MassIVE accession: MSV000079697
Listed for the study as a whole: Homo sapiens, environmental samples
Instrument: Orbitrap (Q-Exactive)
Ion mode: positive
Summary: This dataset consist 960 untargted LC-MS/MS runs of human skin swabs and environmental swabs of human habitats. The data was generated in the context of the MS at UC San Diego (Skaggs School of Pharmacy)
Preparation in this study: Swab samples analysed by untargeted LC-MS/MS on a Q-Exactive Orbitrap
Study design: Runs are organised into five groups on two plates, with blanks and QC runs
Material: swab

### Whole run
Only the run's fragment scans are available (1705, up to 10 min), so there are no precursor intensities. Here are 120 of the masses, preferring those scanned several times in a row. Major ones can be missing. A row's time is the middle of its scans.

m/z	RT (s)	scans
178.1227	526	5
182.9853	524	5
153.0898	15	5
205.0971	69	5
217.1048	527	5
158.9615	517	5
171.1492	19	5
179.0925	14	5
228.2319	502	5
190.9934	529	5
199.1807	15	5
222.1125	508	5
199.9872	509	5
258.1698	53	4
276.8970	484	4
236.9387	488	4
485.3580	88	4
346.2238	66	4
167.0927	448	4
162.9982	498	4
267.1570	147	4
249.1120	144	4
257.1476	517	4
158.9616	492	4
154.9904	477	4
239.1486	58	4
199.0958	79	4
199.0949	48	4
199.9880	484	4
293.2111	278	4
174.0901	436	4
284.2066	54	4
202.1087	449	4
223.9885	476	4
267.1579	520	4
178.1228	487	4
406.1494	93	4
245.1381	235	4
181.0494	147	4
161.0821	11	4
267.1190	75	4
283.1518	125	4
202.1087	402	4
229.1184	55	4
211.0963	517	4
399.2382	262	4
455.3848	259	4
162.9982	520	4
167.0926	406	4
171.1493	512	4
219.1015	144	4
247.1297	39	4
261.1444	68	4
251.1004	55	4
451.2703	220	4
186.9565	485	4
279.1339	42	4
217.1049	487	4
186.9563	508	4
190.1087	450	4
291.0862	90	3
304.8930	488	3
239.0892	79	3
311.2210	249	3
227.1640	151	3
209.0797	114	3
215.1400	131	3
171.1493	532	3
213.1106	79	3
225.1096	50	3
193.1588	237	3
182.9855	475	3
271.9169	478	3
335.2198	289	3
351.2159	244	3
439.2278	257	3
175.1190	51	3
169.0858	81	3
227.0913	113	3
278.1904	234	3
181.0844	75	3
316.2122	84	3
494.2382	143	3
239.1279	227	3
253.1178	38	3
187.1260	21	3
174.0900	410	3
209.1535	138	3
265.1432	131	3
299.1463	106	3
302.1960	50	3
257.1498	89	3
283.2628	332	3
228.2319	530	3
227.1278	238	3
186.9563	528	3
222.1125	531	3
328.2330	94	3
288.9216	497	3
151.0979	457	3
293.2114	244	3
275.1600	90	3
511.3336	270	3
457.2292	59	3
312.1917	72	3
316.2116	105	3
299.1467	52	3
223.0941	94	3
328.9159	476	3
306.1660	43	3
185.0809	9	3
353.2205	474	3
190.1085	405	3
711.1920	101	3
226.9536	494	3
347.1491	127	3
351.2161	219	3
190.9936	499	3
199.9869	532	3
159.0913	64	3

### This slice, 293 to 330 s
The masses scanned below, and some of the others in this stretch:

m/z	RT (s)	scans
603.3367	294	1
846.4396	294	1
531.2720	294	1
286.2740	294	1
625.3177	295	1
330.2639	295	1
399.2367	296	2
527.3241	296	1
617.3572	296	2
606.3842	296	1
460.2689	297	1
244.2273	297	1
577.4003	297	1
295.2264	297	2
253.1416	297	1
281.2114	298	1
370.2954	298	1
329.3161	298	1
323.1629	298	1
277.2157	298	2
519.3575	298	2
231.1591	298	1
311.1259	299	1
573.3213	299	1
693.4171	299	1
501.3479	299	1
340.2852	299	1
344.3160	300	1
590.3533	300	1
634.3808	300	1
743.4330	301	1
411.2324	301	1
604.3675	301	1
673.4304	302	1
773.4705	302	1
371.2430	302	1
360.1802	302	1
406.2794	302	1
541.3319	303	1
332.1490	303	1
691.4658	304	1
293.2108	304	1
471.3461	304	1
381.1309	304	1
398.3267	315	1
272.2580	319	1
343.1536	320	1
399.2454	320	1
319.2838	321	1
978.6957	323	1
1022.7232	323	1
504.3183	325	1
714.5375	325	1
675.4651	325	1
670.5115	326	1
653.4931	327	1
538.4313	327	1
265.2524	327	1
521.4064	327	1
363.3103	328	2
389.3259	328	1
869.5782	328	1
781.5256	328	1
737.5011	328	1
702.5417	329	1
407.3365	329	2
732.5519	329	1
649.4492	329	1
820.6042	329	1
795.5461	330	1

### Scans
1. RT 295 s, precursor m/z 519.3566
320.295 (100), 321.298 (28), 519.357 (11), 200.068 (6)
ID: Tentative composition C33H47N2O3+. (p = 0.51).
Peak formulas, by exact mass:
519.357 = C33H47N2O3+ (precursor)
320.295 = C21H38NO+

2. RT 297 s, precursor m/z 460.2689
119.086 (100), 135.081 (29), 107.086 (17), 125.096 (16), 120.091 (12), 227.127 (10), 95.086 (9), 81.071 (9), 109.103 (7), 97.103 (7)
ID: Tentative composition C26H38NO6+. A better scan would help confirm this. (p = 0.86).
Peak formulas, by exact mass:
227.127 = C12H19O4+
135.081 = C9H11O+
125.096 = C8H13O+
119.086 = C9H11+
107.086 = C8H11+
95.086 = C7H11+

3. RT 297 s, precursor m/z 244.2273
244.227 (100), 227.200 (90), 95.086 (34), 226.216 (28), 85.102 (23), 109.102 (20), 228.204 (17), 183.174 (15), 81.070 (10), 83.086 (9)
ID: Tentatively N-lauroylethanolamine, CCCCCCCCCCCC(=O)NCCO or a related isomer (C14H29NO2, [M+H]+). (p = 0.52). Class: Organonitrogen compounds.
Peak formulas, by exact mass:
244.227 = C14H30NO2+ (precursor)
227.200 = C14H27O2+ (NH3 lost)
226.216 = C14H28NO+ (H2O lost)
183.174 = C12H23O+ (C2H7NO lost)
109.102 = C8H13+
95.086 = C7H11+
85.102 = C6H13+
83.086 = C6H11+
81.070 = C6H9+

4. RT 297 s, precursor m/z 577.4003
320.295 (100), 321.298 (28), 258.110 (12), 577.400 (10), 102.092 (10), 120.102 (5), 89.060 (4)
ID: By mass alone: 120.102 C5H14NO2+, 102.092 C5H12NO+.

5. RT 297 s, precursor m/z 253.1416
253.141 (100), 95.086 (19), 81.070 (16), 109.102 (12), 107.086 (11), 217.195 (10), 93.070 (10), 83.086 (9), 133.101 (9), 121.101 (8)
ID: Ion C12H22NaO4+, likely [M+Na]+ of C12H22O4; structure open. This ion alone may not settle the call. (p = 0.87).
Peak formulas, by exact mass:
253.141 = C12H22NaO4+ (precursor)
133.101 = C10H13+
121.101 = C9H13+
109.102 = C8H13+
107.086 = C8H11+
95.086 = C7H11+
93.070 = C7H9+
83.086 = C6H11+
81.070 = C6H9+

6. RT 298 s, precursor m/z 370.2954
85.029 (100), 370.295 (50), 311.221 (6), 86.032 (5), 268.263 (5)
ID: acylcarnitine; CAR 14:1; C21H39NO4; [M+H]+.
Peak formulas, by exact mass:
370.295 = C21H40NO4+ (precursor)
311.221 = C18H31O4+ (C3H9N lost)
268.263 = C17H34NO+
85.029 = C4H5O2+

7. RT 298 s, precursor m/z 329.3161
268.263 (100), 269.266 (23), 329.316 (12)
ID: [M+H]+ of C19H40N2O2; probably N,N-dimethyl-3-(tetradecanoylamino)propan-1-amine oxide, CCCCCCCCCCCCCC(=O)NCCC[N+](C)(C)[O-] or a near isomer. (p = 0.72). Class: Fatty Acyls.
Peak formulas, by exact mass:
329.316 = C19H41N2O2+ (precursor)
268.263 = C17H34NO+ (C2H7NO lost)

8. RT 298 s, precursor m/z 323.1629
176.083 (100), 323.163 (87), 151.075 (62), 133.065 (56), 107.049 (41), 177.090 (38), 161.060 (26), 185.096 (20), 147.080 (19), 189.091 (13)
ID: Candidate ion formulas, none certain: C21H23O3+, score 0.29; C16H24ClN4O+, score 0.09. By mass alone: 107.049 C7H7O+.

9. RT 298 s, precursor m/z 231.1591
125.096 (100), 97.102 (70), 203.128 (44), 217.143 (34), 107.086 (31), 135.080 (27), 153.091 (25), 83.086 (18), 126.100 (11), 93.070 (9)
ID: Comes out with scan 5, and together they fit one molecule, C12H22O4, as [M+Na]+ there and [M+H]+ here. The ion is then C12H23O4+.
Peak formulas, by exact mass:
153.091 = C9H13O2+
135.080 = C9H11O+
125.096 = C8H13O+
107.086 = C8H11+
97.102 = C7H13+
93.070 = C7H9+
83.086 = C6H11+

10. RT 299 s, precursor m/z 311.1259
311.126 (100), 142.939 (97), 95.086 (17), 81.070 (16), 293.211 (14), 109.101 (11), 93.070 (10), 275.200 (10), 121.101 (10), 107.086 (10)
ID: By mass alone: 121.101 C9H13+, 109.101 C8H13+, 107.086 C8H11+, 95.086 C7H11+, 93.070 C7H9+, 81.070 C6H9+.

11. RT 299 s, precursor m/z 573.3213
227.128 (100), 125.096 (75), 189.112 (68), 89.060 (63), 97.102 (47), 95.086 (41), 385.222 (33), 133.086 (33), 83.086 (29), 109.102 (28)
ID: By mass alone: 133.086 C6H13O3+, 125.096 C8H13O+, 109.102 C8H13+, 97.102 C7H13+, 95.086 C7H11+, 89.060 C4H9O2+, 83.086 C6H11+. Often a marker: 133.086 (polyethylene glycol unit), 89.060 (polyethylene glycol unit); isomers are possible.

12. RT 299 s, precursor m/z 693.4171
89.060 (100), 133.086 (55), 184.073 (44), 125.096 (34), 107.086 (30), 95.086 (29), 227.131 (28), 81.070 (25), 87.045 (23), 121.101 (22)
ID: By mass alone: 133.086 C6H13O3+, 125.096 C8H13O+, 121.101 C9H13+, 107.086 C8H11+, 95.086 C7H11+, 89.060 C4H9O2+, 87.045 C4H7O2+, 81.070 C6H9+. Often a marker: 133.086 (polyethylene glycol unit), 89.060 (polyethylene glycol unit); isomers are possible.

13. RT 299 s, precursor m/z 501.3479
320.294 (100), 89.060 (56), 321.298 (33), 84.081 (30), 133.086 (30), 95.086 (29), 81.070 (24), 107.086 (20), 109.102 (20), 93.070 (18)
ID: By mass alone: 133.086 C6H13O3+, 109.102 C8H13+, 107.086 C8H11+, 95.086 C7H11+, 93.070 C7H9+, 89.060 C4H9O2+, 84.081 C5H10N+, 81.070 C6H9+. Often a marker: 133.086 (polyethylene glycol unit), 89.060 (polyethylene glycol unit), 84.081 (lysine or pipecolate immonium); isomers are possible.

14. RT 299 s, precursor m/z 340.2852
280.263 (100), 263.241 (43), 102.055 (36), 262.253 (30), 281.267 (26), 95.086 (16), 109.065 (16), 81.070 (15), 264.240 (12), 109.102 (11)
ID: The ion is C20H38NO3+. (p = 1.00).
Peak formulas, by exact mass:
280.263 = C18H34NO+ (C2H4O2 lost)
262.253 = C18H32N+ (C2H6O3 lost)
109.102 = C8H13+
109.065 = C7H9O+
102.055 = C4H8NO2+
95.086 = C7H11+
81.070 = C6H9+
Candidates for C20H37NO3 [M+H]+, with the chance of each:
N-[(E,2S)-1-hydroxy-3-oxooctadec-4-en-2-yl]acetamide, CCCCCCCCCCCCCC=CC(=O)C(CO)NC(C)=O 19%
not listed 81%

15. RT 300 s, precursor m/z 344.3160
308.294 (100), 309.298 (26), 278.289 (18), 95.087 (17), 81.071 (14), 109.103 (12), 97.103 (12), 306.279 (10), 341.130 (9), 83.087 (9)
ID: The ion is C20H42NO3+. A better scan would help confirm this.

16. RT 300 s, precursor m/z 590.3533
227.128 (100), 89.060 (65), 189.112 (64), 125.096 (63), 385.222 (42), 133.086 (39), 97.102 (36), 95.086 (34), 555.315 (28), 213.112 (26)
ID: Tentative composition C29H52NO11+.
Peak formulas, by exact mass:
555.315 = C29H47O10+ (H2O + NH3 lost)
385.222 = C20H33O7+
227.128 = C12H19O4+
213.112 = C11H17O4+
189.112 = C9H17O4+
133.086 = C6H13O3+
125.096 = C8H13O+
97.102 = C7H13+
95.086 = C7H11+
89.060 = C4H9O2+

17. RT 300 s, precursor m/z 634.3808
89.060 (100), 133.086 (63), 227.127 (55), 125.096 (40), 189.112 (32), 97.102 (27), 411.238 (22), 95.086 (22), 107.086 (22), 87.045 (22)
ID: Ion C31H56NO12+, likely [M+NH4]+ of C31H52O12; structure open. (p = 0.85).
Peak formulas, by exact mass:
411.238 = C22H35O7+
227.127 = C12H19O4+
189.112 = C9H17O4+
133.086 = C6H13O3+
125.096 = C8H13O+
107.086 = C8H11+
97.102 = C7H13+
95.086 = C7H11+
89.060 = C4H9O2+
87.045 = C4H7O2+

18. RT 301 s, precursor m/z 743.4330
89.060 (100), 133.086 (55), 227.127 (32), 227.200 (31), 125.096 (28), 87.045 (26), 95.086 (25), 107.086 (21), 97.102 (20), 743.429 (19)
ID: Candidate ion formulas, none certain: C35H68O14P+, score 0.24; C40H64NaO11+, score 0.08. By mass alone: 133.086 C6H13O3+, 125.096 C8H13O+, 107.086 C8H11+, 97.102 C7H13+, 95.086 C7H11+, 89.060 C4H9O2+, 87.045 C4H7O2+. Often a marker: 133.086 (polyethylene glycol unit), 89.060 (polyethylene glycol unit); isomers are possible.

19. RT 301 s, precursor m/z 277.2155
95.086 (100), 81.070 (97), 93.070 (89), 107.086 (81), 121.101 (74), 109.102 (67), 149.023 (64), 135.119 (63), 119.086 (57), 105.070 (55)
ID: Candidate ion formulas, none certain: C18H29O2+, score 0.39. By mass alone: 121.101 C9H13+, 119.086 C9H11+, 109.102 C8H13+, 107.086 C8H11+, 105.070 C8H9+, 95.086 C7H11+, 93.070 C7H9+, 81.070 C6H9+.

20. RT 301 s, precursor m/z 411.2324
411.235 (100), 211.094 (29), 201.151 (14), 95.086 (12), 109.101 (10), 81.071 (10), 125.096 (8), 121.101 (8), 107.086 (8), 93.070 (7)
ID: By mass alone: 125.096 C8H13O+, 121.101 C9H13+, 109.101 C8H13+, 107.086 C8H11+, 95.086 C7H11+, 93.070 C7H9+, 81.071 C6H9+.

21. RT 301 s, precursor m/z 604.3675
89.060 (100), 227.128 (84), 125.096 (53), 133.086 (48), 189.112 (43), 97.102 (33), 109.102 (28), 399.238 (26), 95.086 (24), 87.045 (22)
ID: Tentative composition C30H54NO11+.
Peak formulas, by exact mass:
399.238 = C21H35O7+
227.128 = C12H19O4+
189.112 = C9H17O4+
133.086 = C6H13O3+
125.096 = C8H13O+
109.102 = C8H13+
97.102 = C7H13+
95.086 = C7H11+
89.060 = C4H9O2+
87.045 = C4H7O2+

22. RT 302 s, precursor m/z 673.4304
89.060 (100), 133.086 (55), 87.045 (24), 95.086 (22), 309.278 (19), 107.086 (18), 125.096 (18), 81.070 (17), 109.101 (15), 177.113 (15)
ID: Candidate ion formulas, none certain: C39H61O9+, score 0.78. If right, neutral C39H60O9, [M+H]+. Assuming C39H61O9+: peaks explained: 309.278 C20H37O2+, 125.096 C8H13O+, 109.101 C8H13+, 107.086 C8H11+, 95.086 C7H11+, 87.045 C4H7O2+, 81.070 C6H9+.

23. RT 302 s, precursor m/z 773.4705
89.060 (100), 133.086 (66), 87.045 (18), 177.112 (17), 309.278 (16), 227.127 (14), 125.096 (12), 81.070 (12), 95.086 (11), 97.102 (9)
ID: By mass alone: 133.086 C6H13O3+, 125.096 C8H13O+, 97.102 C7H13+, 95.086 C7H11+, 89.060 C4H9O2+, 87.045 C4H7O2+, 81.070 C6H9+. Often a marker: 133.086 (polyethylene glycol unit), 89.060 (polyethylene glycol unit); isomers are possible.

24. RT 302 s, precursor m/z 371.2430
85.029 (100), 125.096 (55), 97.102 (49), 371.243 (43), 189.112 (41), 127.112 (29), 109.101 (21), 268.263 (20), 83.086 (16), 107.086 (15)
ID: Ion C20H35O6+, likely [M+H]+ of C20H34O6; structure open. (p = 0.79).
Peak formulas, by exact mass:
371.243 = C20H35O6+ (precursor)
189.112 = C9H17O4+
127.112 = C8H15O+
125.096 = C8H13O+
109.101 = C8H13+
107.086 = C8H11+
97.102 = C7H13+
85.029 = C4H5O2+
83.086 = C6H11+

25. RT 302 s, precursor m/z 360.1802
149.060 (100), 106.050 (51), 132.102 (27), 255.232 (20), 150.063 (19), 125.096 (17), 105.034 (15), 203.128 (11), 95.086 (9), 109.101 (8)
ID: Tentative composition C20H26NO5+. A better scan would help confirm this. (p = 0.70).
Peak formulas, by exact mass:
203.128 = C10H19O4+
149.060 = C9H9O2+
125.096 = C8H13O+
109.101 = C8H13+
105.034 = C7H5O+
95.086 = C7H11+

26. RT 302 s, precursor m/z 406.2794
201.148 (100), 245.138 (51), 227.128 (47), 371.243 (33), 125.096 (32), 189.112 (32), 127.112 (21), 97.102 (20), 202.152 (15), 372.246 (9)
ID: Tentative composition C20H40NO7+.
Peak formulas, by exact mass:
371.243 = C20H35O6+ (H2O + NH3 lost)
245.138 = C12H21O5+
201.148 = C11H21O3+
189.112 = C9H17O4+
127.112 = C8H15O+
125.096 = C8H13O+
97.102 = C7H13+

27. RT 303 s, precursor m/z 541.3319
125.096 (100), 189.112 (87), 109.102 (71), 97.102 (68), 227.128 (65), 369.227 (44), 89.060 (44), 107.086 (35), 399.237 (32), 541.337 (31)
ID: Tentative composition C27H50NaO9+. The call may need more than this one scan. (p = 0.60).
Peak formulas, by exact mass:
541.337 = C27H50NaO9+ (precursor)
369.227 = C20H33O6+
227.128 = C12H19O4+
189.112 = C9H17O4+
125.096 = C8H13O+
109.102 = C8H13+
107.086 = C8H11+
97.102 = C7H13+
89.060 = C4H9O2+
Candidates for C27H50O9 [M+Na]+, with the chance of each:
CCCCCCCCC(CC(=O)O)OC(=O)CC(CCCCCCC)OC1OC(C)C(O)C(O)C1O (in silico) 8%
CCCCCCCC(CC(=O)OC)OC(=O)CC(CCCCCCC)OC1OC(C)C(O)C(O)C1O (in silico) 3%
not listed 89%

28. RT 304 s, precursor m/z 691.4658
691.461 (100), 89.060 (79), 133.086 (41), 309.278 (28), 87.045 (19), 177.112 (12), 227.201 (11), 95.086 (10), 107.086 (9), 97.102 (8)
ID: By mass alone: 133.086 C6H13O3+, 107.086 C8H11+, 97.102 C7H13+, 95.086 C7H11+, 89.060 C4H9O2+, 87.045 C4H7O2+. Often a marker: 133.086 (polyethylene glycol unit), 89.060 (polyethylene glycol unit); isomers are possible.

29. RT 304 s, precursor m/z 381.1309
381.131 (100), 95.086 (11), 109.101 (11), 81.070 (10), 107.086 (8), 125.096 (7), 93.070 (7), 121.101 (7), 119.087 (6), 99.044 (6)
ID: Ion C20H22NaO6+, likely [M+Na]+ of C20H22O6; structure open. (p = 0.73).
Peak formulas, by exact mass:
381.131 = C20H22NaO6+ (precursor)
125.096 = C8H13O+
121.101 = C9H13+
109.101 = C8H13+
107.086 = C8H11+
99.044 = C5H7O2+
95.086 = C7H11+
93.070 = C7H9+
81.070 = C6H9+
Candidates for C20H22O6 [M+Na]+, with the chance of each:
pinoresinol, COc1cc(C2OCC3C(c4ccc(O)c(OC)c4)OCC23)ccc1O 27%
not listed 73%

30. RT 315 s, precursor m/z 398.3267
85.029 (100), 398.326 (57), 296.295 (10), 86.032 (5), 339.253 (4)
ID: acylcarnitine; CAR 16:1; C23H43NO4; [M+H]+.
Peak formulas, by exact mass:
398.326 = C23H44NO4+ (precursor)
339.253 = C20H35O4+ (C3H9N lost)
296.295 = C19H38NO+
85.029 = C4H5O2+

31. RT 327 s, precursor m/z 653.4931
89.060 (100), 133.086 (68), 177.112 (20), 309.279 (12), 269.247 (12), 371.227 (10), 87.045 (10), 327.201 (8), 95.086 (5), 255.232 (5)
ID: By mass alone: 133.086 C6H13O3+, 95.086 C7H11+, 89.060 C4H9O2+, 87.045 C4H7O2+. Often a marker: 133.086 (polyethylene glycol unit), 89.060 (polyethylene glycol unit); isomers are possible.

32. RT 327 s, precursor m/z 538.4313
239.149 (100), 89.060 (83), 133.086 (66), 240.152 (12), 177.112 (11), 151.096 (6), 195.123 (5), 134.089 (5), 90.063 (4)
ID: Ion C28H60NO8+, likely [M+NH4]+ of C28H56O8; structure open. (p = 0.98).
Peak formulas, by exact mass:
239.149 = C10H23O6+
195.123 = C8H19O5+
151.096 = C6H15O4+

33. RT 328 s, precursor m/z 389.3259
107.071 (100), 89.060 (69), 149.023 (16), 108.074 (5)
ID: Tentatively 2-(2-hydroxyethoxy)ethyl 12-hydroxyoctadecanoate, CCCCCCC(O)CCCCCCCCCCC(=O)OCCOCCO or a related isomer (C22H44O5, [M+H]+). (p = 0.50). Class: Fatty Acyls.
Peak formulas, by exact mass:
107.071 = C4H11O3+
Candidates for C22H44O5 [M+H]+, with the chance of each:
2-(2-hydroxyethoxy)ethyl 12-hydroxyoctadecanoate, CCCCCCC(O)CCCCCCCCCCC(=O)OCCOCCO 30%
CCCCCCCCC(O)CCCCCCCCC(=O)OCCOCCO (in silico) 3%
not listed 67%

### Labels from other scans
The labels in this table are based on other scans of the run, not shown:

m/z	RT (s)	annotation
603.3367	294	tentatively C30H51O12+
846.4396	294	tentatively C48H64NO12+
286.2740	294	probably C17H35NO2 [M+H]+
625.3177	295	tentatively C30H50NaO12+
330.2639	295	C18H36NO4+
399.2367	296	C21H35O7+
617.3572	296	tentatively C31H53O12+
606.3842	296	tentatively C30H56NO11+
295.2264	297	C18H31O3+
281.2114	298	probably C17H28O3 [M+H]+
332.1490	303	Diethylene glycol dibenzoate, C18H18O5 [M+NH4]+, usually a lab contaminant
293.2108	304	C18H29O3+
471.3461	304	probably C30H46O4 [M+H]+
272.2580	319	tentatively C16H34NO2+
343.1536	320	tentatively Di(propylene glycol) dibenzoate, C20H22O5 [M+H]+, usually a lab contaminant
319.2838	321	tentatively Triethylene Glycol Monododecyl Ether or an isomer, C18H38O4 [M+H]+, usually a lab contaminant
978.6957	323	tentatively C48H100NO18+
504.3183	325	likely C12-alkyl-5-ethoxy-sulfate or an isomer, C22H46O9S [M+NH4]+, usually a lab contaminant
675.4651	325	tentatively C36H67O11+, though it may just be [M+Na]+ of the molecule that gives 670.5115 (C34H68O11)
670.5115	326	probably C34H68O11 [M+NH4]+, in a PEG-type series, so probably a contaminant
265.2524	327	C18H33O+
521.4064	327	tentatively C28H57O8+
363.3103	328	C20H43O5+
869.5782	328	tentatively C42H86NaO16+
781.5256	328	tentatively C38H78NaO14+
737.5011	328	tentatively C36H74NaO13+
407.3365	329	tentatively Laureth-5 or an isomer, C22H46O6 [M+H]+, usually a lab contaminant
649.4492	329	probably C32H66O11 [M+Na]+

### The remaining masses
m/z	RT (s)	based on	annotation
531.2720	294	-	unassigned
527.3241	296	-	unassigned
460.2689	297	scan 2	tentatively C26H38NO6+
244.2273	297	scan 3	tentatively N-lauroylethanolamine or an isomer, C14H29NO2 [M+H]+
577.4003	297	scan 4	unassigned
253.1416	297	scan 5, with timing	probably [M+Na]+ of the molecule that gives 231.1591 (C12H22O4)
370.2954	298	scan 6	CAR 14:1, C21H39NO4 [M+H]+
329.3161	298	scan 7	likely N,N-dimethyl-3-(tetradecanoylamino)propan-1-amine oxide or an isomer, C19H40N2O2 [M+H]+, usually a lab contaminant
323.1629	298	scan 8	unassigned
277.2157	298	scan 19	unassigned
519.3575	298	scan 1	tentatively C33H47N2O3+
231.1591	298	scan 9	probably C12H22O4 [M+H]+
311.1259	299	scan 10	unassigned
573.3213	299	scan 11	unassigned
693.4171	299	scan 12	unassigned
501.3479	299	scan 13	unassigned
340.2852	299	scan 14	C20H38NO3+
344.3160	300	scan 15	probably C20H42NO3+
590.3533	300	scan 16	tentatively C29H52NO11+
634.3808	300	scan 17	probably C31H52O12 [M+NH4]+
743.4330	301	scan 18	unassigned
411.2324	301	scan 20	unassigned
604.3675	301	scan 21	tentatively C30H54NO11+
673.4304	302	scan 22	unassigned
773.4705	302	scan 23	unassigned
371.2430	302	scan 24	probably C20H34O6 [M+H]+
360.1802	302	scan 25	tentatively C20H26NO5+
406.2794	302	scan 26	tentatively C20H40NO7+
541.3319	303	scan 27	tentatively C27H50NaO9+
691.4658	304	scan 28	unassigned
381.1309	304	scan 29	probably C20H22O6 [M+Na]+
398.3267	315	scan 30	CAR 16:1, C23H43NO4 [M+H]+
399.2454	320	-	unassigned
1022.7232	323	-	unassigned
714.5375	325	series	probably an ethoxylated polymer, one of a series with steps of C2H4O
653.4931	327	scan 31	unassigned
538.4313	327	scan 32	probably C28H56O8 [M+NH4]+, in a PEG-type series, so probably a contaminant
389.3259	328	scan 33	tentatively 2-(2-hydroxyethoxy)ethyl 12-hydroxyoctadecanoate or an isomer, C22H44O5 [M+H]+, usually a lab contaminant
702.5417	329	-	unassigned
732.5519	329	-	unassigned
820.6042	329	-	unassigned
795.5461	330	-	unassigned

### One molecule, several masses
- At 298 s, 2 masses probably come from one molecule, C12H22O4: 231.1591 [M+H]+ and 253.1416 [M+Na]+.